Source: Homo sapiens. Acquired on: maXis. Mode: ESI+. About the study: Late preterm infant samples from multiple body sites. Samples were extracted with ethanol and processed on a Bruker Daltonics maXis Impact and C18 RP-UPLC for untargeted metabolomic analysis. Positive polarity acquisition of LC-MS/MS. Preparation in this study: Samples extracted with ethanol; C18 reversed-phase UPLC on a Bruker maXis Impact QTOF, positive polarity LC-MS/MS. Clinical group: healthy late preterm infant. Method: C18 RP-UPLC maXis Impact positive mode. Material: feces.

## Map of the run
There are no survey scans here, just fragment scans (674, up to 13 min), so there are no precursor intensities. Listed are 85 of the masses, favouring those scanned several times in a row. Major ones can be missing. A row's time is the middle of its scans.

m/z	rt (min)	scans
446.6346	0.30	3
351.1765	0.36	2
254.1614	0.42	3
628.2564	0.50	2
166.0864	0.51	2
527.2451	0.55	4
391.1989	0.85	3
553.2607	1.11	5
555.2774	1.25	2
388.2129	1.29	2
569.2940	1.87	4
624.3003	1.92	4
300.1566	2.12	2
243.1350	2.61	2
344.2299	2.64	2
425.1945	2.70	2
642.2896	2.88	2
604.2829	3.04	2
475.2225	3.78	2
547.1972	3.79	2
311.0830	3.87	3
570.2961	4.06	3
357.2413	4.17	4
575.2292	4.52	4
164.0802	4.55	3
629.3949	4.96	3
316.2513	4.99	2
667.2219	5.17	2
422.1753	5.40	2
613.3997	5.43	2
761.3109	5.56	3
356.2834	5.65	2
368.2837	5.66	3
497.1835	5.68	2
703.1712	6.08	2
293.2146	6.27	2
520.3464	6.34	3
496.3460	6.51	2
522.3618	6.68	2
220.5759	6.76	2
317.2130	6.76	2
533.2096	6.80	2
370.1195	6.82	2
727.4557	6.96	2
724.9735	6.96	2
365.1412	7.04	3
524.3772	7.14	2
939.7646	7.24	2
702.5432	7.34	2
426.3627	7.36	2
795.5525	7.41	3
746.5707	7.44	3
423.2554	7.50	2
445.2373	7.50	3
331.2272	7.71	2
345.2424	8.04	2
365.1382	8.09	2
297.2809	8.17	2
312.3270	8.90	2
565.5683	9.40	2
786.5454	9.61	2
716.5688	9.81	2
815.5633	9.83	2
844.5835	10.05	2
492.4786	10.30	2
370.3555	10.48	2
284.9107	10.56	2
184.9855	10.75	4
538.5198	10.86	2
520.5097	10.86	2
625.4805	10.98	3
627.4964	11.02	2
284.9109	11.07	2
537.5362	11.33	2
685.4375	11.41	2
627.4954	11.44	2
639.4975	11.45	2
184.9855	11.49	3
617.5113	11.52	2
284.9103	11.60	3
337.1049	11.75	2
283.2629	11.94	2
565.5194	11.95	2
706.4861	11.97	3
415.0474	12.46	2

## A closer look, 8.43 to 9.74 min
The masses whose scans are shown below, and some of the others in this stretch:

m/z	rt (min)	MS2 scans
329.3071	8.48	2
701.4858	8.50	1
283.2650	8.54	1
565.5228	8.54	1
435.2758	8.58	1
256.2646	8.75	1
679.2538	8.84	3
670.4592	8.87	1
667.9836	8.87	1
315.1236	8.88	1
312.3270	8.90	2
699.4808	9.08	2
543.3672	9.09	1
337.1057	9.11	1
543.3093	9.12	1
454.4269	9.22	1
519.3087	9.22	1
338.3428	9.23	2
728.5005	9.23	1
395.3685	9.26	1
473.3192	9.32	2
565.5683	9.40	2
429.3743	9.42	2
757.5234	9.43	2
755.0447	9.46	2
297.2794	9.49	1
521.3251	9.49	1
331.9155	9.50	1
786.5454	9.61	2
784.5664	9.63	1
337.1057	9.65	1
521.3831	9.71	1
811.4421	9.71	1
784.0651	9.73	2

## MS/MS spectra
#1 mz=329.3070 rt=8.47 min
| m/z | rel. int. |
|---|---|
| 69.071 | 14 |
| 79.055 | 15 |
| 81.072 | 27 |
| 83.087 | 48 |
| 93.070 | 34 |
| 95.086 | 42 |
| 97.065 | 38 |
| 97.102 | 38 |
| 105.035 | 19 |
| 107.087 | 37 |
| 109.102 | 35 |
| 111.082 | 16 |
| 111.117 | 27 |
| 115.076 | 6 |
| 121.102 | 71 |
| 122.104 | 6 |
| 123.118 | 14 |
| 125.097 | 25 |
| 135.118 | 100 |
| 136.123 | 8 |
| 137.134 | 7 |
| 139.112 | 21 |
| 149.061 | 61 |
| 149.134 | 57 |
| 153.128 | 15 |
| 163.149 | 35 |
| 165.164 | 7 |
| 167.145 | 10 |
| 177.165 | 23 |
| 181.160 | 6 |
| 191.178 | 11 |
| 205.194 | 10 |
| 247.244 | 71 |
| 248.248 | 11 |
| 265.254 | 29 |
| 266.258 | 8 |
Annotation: C20H41O3+; most likely C20H40O3 as [M+H]+. No structure assigned.
Structure candidates for C20H40O3 [M+H]+, most likely first: ethyl 18-hydroxyoctadecanoate, CCOC(=O)CCCCCCCCCCCCCCCCCO 7%; ethyl 12-hydroxyoctadecanoate, CCCCCCC(O)CCCCCCCCCCC(=O)OCC 5%; ethyl 10-hydroxyoctadecanoate, CCCCCCCCC(O)CCCCCCCCC(=O)OCC 3%; ethyl 9-hydroxyoctadecanoate, CCCCCCCCCC(O)CCCCCCCC(=O)OCC 3%; something else 82%
Annotated peaks: 69.071 C5H9+; 79.055 C6H7+; 81.072 C6H9+; 83.087 C6H11+; 93.070 C7H9+; 95.086 C7H11+; 97.065 C6H9O+; 97.102 C7H13+; 107.087 C8H11+; 109.102 C8H13+; 111.082 C7H11O+; 111.117 C8H15+; 115.076 C6H11O2+; 121.102 C9H13+; 123.118 C9H15+; 125.097 C8H13O+; 135.118 C10H15+; 137.134 C10H17+; 139.112 C9H15O+; 149.134 C11H17+; 153.128 C10H17O+; 163.149 C12H19+; 165.164 C12H21+; 167.145 C11H19O+; 177.165 C13H21+; 247.244 C18H31+; 265.254 C18H33O+

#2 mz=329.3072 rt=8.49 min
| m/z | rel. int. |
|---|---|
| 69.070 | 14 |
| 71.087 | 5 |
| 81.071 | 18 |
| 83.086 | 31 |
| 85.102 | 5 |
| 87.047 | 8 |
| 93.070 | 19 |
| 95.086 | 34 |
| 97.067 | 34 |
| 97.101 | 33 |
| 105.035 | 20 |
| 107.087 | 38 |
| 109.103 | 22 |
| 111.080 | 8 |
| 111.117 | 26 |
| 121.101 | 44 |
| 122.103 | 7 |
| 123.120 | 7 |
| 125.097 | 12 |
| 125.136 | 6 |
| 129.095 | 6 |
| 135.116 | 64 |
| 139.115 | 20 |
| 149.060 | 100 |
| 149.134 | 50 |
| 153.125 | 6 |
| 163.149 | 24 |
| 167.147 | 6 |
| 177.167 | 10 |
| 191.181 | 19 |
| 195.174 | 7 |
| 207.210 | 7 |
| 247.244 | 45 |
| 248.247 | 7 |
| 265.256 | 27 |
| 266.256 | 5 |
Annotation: Tentative composition C20H41O3+.
Annotated peaks: 69.070 C5H9+; 71.087 C5H11+; 81.071 C6H9+; 83.086 C6H11+; 85.102 C6H13+; 93.070 C7H9+; 95.086 C7H11+; 97.067 C6H9O+; 97.101 C7H13+; 107.087 C8H11+; 109.103 C8H13+; 111.080 C7H11O+; 111.117 C8H15+; 121.101 C9H13+; 125.097 C8H13O+; 135.116 C10H15+; 149.134 C11H17+; 163.149 C12H19+; 177.167 C13H21+; 247.244 C18H31+; 265.256 C18H33O+

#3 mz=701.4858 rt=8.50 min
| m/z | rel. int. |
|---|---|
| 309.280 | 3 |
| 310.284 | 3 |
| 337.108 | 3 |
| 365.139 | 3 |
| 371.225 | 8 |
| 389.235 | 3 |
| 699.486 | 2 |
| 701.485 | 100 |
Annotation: Tentatively CCCCCCCCC=CCCCCCCCC(=O)OCCOCCOCCOCCOCCOCCOCCOCCOCCO or a related isomer (C36H70O11, [M+Na]+). A better scan would help confirm this.

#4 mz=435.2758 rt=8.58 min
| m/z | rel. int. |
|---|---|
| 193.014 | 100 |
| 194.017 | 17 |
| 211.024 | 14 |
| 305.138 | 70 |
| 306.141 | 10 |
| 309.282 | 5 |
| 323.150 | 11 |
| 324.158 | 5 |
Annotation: C25H39O6+; most likely C25H38O6 as [M+H]+. No structure assigned. Likely class: Benzene and substituted derivatives. A better scan would help confirm this.
Structure candidates for C25H38O6 [M+H]+, most likely first: 2,5-bis(2-ethylhexoxycarbonyl)benzoic acid, CCCCC(CC)COC(=O)c1ccc(C(=O)OCC(CC)CCCC)c(C(=O)O)c1 8%; 2,4-Di-(2-ethylhexyl) trimellitate, CCCCC(CC)COC(=O)c1ccc(C(=O)O)c(C(=O)OCC(CC)CCCC)c1 5%; 3,4-bis(2-ethylhexoxycarbonyl)benzoic acid, CCCCC(CC)COC(=O)c1ccc(C(=O)O)cc1C(=O)OCC(CC)CCCC 4%; 2,5-bis(octoxycarbonyl)benzoic acid, CCCCCCCCOC(=O)c1ccc(C(=O)OCCCCCCCC)c(C(=O)O)c1 3%; something else 80%
Annotated peaks: 193.014 C9H5O5+; 211.024 C9H7O6+; 305.138 C17H21O5+; 323.150 C17H23O6+

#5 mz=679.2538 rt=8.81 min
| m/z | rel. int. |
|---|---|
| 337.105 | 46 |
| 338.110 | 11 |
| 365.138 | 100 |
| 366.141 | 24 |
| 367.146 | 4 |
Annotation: Tentative formulas, best first: C40H39O10+ 0.17.

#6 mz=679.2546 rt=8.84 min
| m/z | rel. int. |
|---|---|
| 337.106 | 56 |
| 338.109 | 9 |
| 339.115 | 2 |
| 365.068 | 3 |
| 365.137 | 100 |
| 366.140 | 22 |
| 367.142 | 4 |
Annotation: Tentative formulas, best first: C40H39O10+ 0.14.

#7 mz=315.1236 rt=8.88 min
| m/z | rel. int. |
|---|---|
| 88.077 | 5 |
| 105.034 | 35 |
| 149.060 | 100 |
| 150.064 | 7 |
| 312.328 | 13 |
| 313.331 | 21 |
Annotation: [M+H]+ of C18H18O5; probably Diethylene glycol dibenzoate, O=C(OCCOCCOC(=O)c1ccccc1)c1ccccc1 or a near isomer.
Structure candidates for C18H18O5 [M+H]+, most likely first: Diethylene glycol dibenzoate, O=C(OCCOCCOC(=O)c1ccccc1)c1ccccc1 41%; something else 59%
Annotated peaks: 105.034 C7H5O+; 149.060 C9H9O2+

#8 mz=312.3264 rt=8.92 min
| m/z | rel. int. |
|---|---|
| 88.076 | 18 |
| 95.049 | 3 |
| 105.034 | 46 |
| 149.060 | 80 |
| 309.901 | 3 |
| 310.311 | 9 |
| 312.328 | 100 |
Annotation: Composition C20H42NO+; not identified further. A better scan would help confirm this.

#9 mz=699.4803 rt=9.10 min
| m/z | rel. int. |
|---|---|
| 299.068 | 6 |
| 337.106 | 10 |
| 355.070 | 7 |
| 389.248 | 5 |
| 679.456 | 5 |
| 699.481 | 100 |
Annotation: Tentatively the lipid PC 30:4 (C38H68NO8P, [M+H]+). What was isolated is the M+1 isotope of that ion.

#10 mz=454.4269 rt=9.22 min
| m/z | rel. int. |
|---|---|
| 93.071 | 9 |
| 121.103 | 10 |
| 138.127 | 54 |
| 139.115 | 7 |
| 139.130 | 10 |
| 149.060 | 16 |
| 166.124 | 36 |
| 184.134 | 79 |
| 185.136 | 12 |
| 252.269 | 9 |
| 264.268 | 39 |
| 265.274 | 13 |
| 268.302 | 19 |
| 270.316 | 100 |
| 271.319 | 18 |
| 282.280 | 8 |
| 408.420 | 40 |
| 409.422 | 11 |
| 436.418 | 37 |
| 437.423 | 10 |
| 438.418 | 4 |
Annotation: ceramide; Cer 28:1;O2; C28H55NO3; [M+H]+.
Annotated peaks: 93.071 C7H9+; 121.103 C9H13+; 138.127 C9H16N+; 166.124 C10H16NO+; 184.134 C10H18NO2+; 252.269 C17H34N+; 264.268 C18H34N+; 268.302 C18H38N+; 270.316 C18H40N+; 282.280 C18H36NO+; 408.420 C27H54NO+ (loss of CH2O2); 436.418 C28H54NO2+ (loss of H2O)

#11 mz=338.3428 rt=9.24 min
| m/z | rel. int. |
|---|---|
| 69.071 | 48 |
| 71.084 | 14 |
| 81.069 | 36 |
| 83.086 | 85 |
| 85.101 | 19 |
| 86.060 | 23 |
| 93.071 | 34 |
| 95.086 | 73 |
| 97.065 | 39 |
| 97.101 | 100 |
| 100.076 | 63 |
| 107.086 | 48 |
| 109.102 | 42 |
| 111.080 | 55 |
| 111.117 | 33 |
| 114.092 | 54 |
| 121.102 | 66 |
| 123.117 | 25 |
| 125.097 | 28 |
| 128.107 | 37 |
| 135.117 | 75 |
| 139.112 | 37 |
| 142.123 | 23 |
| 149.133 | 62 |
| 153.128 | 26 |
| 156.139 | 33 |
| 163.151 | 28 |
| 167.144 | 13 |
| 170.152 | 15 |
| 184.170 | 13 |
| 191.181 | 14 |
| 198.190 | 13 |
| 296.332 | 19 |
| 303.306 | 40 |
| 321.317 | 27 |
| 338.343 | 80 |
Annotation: C22H44NO+; most likely C22H43NO as [M+H]+. No structure assigned. Likely class: Fatty Acyls.
Annotated peaks: 69.071 C5H9+; 81.069 C6H9+; 83.086 C6H11+; 85.101 C6H13+; 86.060 C4H8NO+; 93.071 C7H9+; 95.086 C7H11+; 97.065 C6H9O+; 97.101 C7H13+; 100.076 C5H10NO+; 107.086 C8H11+; 109.102 C8H13+; 111.080 C7H11O+; 111.117 C8H15+; 114.092 C6H12NO+; 121.102 C9H13+; 123.117 C9H15+; 125.097 C8H13O+; 128.107 C7H14NO+; 135.117 C10H15+; 139.112 C9H15O+; 142.123 C8H16NO+; 149.133 C11H17+; 153.128 C10H17O+; 156.139 C9H18NO+; 167.144 C11H19O+; 184.170 C11H22NO+; 296.332 C20H42N+ (loss of C2H2O); 303.306 C22H39+ (loss of H2O + NH3); 321.317 C22H41O+ (loss of NH3); 338.343 C22H44NO+ precursor

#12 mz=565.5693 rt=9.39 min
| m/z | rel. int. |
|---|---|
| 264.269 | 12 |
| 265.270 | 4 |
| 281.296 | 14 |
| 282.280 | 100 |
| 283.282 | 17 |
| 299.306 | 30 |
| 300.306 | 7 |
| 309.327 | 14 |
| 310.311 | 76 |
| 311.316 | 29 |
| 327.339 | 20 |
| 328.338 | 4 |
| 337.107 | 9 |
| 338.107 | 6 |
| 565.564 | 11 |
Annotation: [M+H]+ of C36H72N2O2; probably N-[2-(hexadecanoylamino)ethyl]octadecanamide, CCCCCCCCCCCCCCCCCC(=O)NCCNC(=O)CCCCCCCCCCCCCCC or a near isomer. Likely class: Fatty Acyls.
Annotated peaks: 264.269 C18H34N+; 281.296 C18H37N2+; 282.280 C18H36NO+; 299.306 C18H39N2O+; 309.327 C20H41N2+; 310.311 C20H40NO+; 327.339 C20H43N2O+; 565.564 C36H73N2O2+ precursor

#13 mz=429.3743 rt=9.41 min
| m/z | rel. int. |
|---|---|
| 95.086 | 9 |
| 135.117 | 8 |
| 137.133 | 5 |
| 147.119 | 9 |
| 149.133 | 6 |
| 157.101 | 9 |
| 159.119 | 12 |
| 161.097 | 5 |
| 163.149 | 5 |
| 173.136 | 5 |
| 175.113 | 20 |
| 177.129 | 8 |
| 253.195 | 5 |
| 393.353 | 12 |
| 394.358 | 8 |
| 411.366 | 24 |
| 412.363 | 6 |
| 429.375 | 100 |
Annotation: Tentatively CCC(CCC(C)C1CCC2C3C(=O)C=C4CC(O)CCC4(C)C3CCC12C)C(C)C or a related isomer (C29H48O2, [M+H]+). Likely class: Steroids and steroid derivatives.
Structure candidates for C29H48O2 [M+H]+, most likely first: CCC(CCC(C)C1CCC2C3C(=O)C=C4CC(O)CCC4(C)C3CCC12C)C(C)C 35%; CCC(CCC(C)C1CCC2C3C(C=O)=C4CC(O)CCC4(C)C3CCC12C)C(C)C 7%; Stigmastane-3,6-dione, CCC(CCC(C)C1CCC2C3CC(=O)C4CC(=O)CCC4(C)C3CCC12C)C(C)C 5%; something else 53%
Annotated peaks: 95.086 C7H11+; 135.117 C10H15+; 137.133 C10H17+; 147.119 C11H15+; 149.133 C11H17+; 157.101 C12H13+; 159.119 C12H15+; 161.097 C11H13O+; 163.149 C12H19+; 175.113 C12H15O+; 177.129 C12H17O+; 393.353 C29H45+ (loss of 2 H2O); 411.366 C29H47O+ (loss of H2O); 429.375 C29H49O2+ precursor

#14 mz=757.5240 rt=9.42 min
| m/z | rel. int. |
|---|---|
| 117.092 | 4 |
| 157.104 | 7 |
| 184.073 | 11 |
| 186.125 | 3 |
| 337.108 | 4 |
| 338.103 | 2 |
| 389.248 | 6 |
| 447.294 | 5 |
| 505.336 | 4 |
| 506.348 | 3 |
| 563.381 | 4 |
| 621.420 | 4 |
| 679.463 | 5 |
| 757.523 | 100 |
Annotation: Tentative composition C42H75N2NaO6P+. This ion alone may not settle the call.
Annotated peaks: 117.092 C6H13O2+; 157.104 C12H13+; 186.125 C11H17NNa+; 757.523 C42H75N2NaO6P+ precursor

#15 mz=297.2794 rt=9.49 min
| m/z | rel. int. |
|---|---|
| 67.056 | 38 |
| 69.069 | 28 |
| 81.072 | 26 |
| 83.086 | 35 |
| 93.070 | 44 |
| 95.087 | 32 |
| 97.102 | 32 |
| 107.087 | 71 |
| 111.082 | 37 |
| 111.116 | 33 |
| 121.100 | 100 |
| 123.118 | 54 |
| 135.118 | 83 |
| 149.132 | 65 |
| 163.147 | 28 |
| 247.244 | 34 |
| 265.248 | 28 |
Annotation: C19H37O2+; most likely C19H36O2 as [M+H]+. No structure assigned. Likely class: Fatty Acyls.
Annotated peaks: 67.056 C5H7+; 69.069 C5H9+; 81.072 C6H9+; 83.086 C6H11+; 93.070 C7H9+; 95.087 C7H11+; 97.102 C7H13+; 107.087 C8H11+; 111.082 C7H11O+; 111.116 C8H15+; 121.100 C9H13+; 123.118 C9H15+; 135.118 C10H15+; 149.132 C11H17+; 163.147 C12H19+; 247.244 C18H31+

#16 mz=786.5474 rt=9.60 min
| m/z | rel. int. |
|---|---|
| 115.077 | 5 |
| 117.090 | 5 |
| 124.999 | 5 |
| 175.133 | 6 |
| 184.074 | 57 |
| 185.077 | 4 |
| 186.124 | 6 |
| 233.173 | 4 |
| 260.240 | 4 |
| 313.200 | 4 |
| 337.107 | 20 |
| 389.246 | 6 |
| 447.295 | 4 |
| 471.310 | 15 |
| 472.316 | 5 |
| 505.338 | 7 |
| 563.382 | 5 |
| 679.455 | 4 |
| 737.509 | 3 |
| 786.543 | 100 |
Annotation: Tentative composition C44H78NNaO7P+. This ion alone may not settle the call.
Annotated peaks: 115.077 C6H11O2+; 117.090 C6H13O2+; 175.133 C9H19O3+; 186.124 C11H17NNa+; 233.173 C12H25O4+; 260.240 C18H30N+; 786.543 C44H78NNaO7P+ precursor

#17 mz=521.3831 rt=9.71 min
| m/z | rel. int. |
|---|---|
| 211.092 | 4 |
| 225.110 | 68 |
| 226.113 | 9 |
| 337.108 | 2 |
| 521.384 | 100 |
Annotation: Tentative composition C29H54NaO6+.
Annotated peaks: 225.110 C10H18NaO4+; 521.384 C29H54NaO6+ precursor

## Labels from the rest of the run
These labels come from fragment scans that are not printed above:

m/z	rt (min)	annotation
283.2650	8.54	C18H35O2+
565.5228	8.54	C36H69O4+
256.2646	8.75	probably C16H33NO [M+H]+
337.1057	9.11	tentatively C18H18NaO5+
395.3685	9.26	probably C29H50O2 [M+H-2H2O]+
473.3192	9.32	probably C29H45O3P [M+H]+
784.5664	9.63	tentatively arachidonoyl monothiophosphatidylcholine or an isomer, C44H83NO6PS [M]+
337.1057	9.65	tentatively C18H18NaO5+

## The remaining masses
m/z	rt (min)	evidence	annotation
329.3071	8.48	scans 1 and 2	probably C20H40O3 [M+H]+
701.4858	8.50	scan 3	tentatively CCCCCCCCC=CCCCCCCCC(=O)OCCOCCOCCOCCOCCOCCOCCOCCOCCO or an isomer, C36H70O11 [M+Na]+, usually a lab contaminant
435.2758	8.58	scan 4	probably C25H38O6 [M+H]+
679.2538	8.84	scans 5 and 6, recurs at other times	unassigned (perhaps background, or a peak's tail)
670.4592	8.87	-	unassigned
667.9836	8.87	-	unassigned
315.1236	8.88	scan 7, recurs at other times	likely Diethylene glycol dibenzoate or an isomer, C18H18O5 [M+H]+, usually a lab contaminant (perhaps background, or a peak's tail)
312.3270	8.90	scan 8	probably C20H42NO+
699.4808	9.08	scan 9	perhaps an isotope peak of C38H69NO8P+
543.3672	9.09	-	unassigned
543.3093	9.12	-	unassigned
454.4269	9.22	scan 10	Cer 28:1;O2, C28H55NO3 [M+H]+
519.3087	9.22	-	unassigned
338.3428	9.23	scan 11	probably C22H43NO [M+H]+
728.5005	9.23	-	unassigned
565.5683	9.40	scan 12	likely N-[2-(hexadecanoylamino)ethyl]octadecanamide or an isomer, C36H72N2O2 [M+H]+, usually a lab contaminant
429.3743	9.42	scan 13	tentatively CCC(CCC(C)C1CCC2C3C(=O)C=C4CC(O)CCC4(C)C3CCC12C)C(C)C or an isomer, C29H48O2 [M+H]+
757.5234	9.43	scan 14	tentatively C42H75N2NaO6P+
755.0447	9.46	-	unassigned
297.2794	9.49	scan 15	probably C19H36O2 [M+H]+
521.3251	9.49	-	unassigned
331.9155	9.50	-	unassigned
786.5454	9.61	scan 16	tentatively C44H78NNaO7P+
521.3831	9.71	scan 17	tentatively C29H54NaO6+
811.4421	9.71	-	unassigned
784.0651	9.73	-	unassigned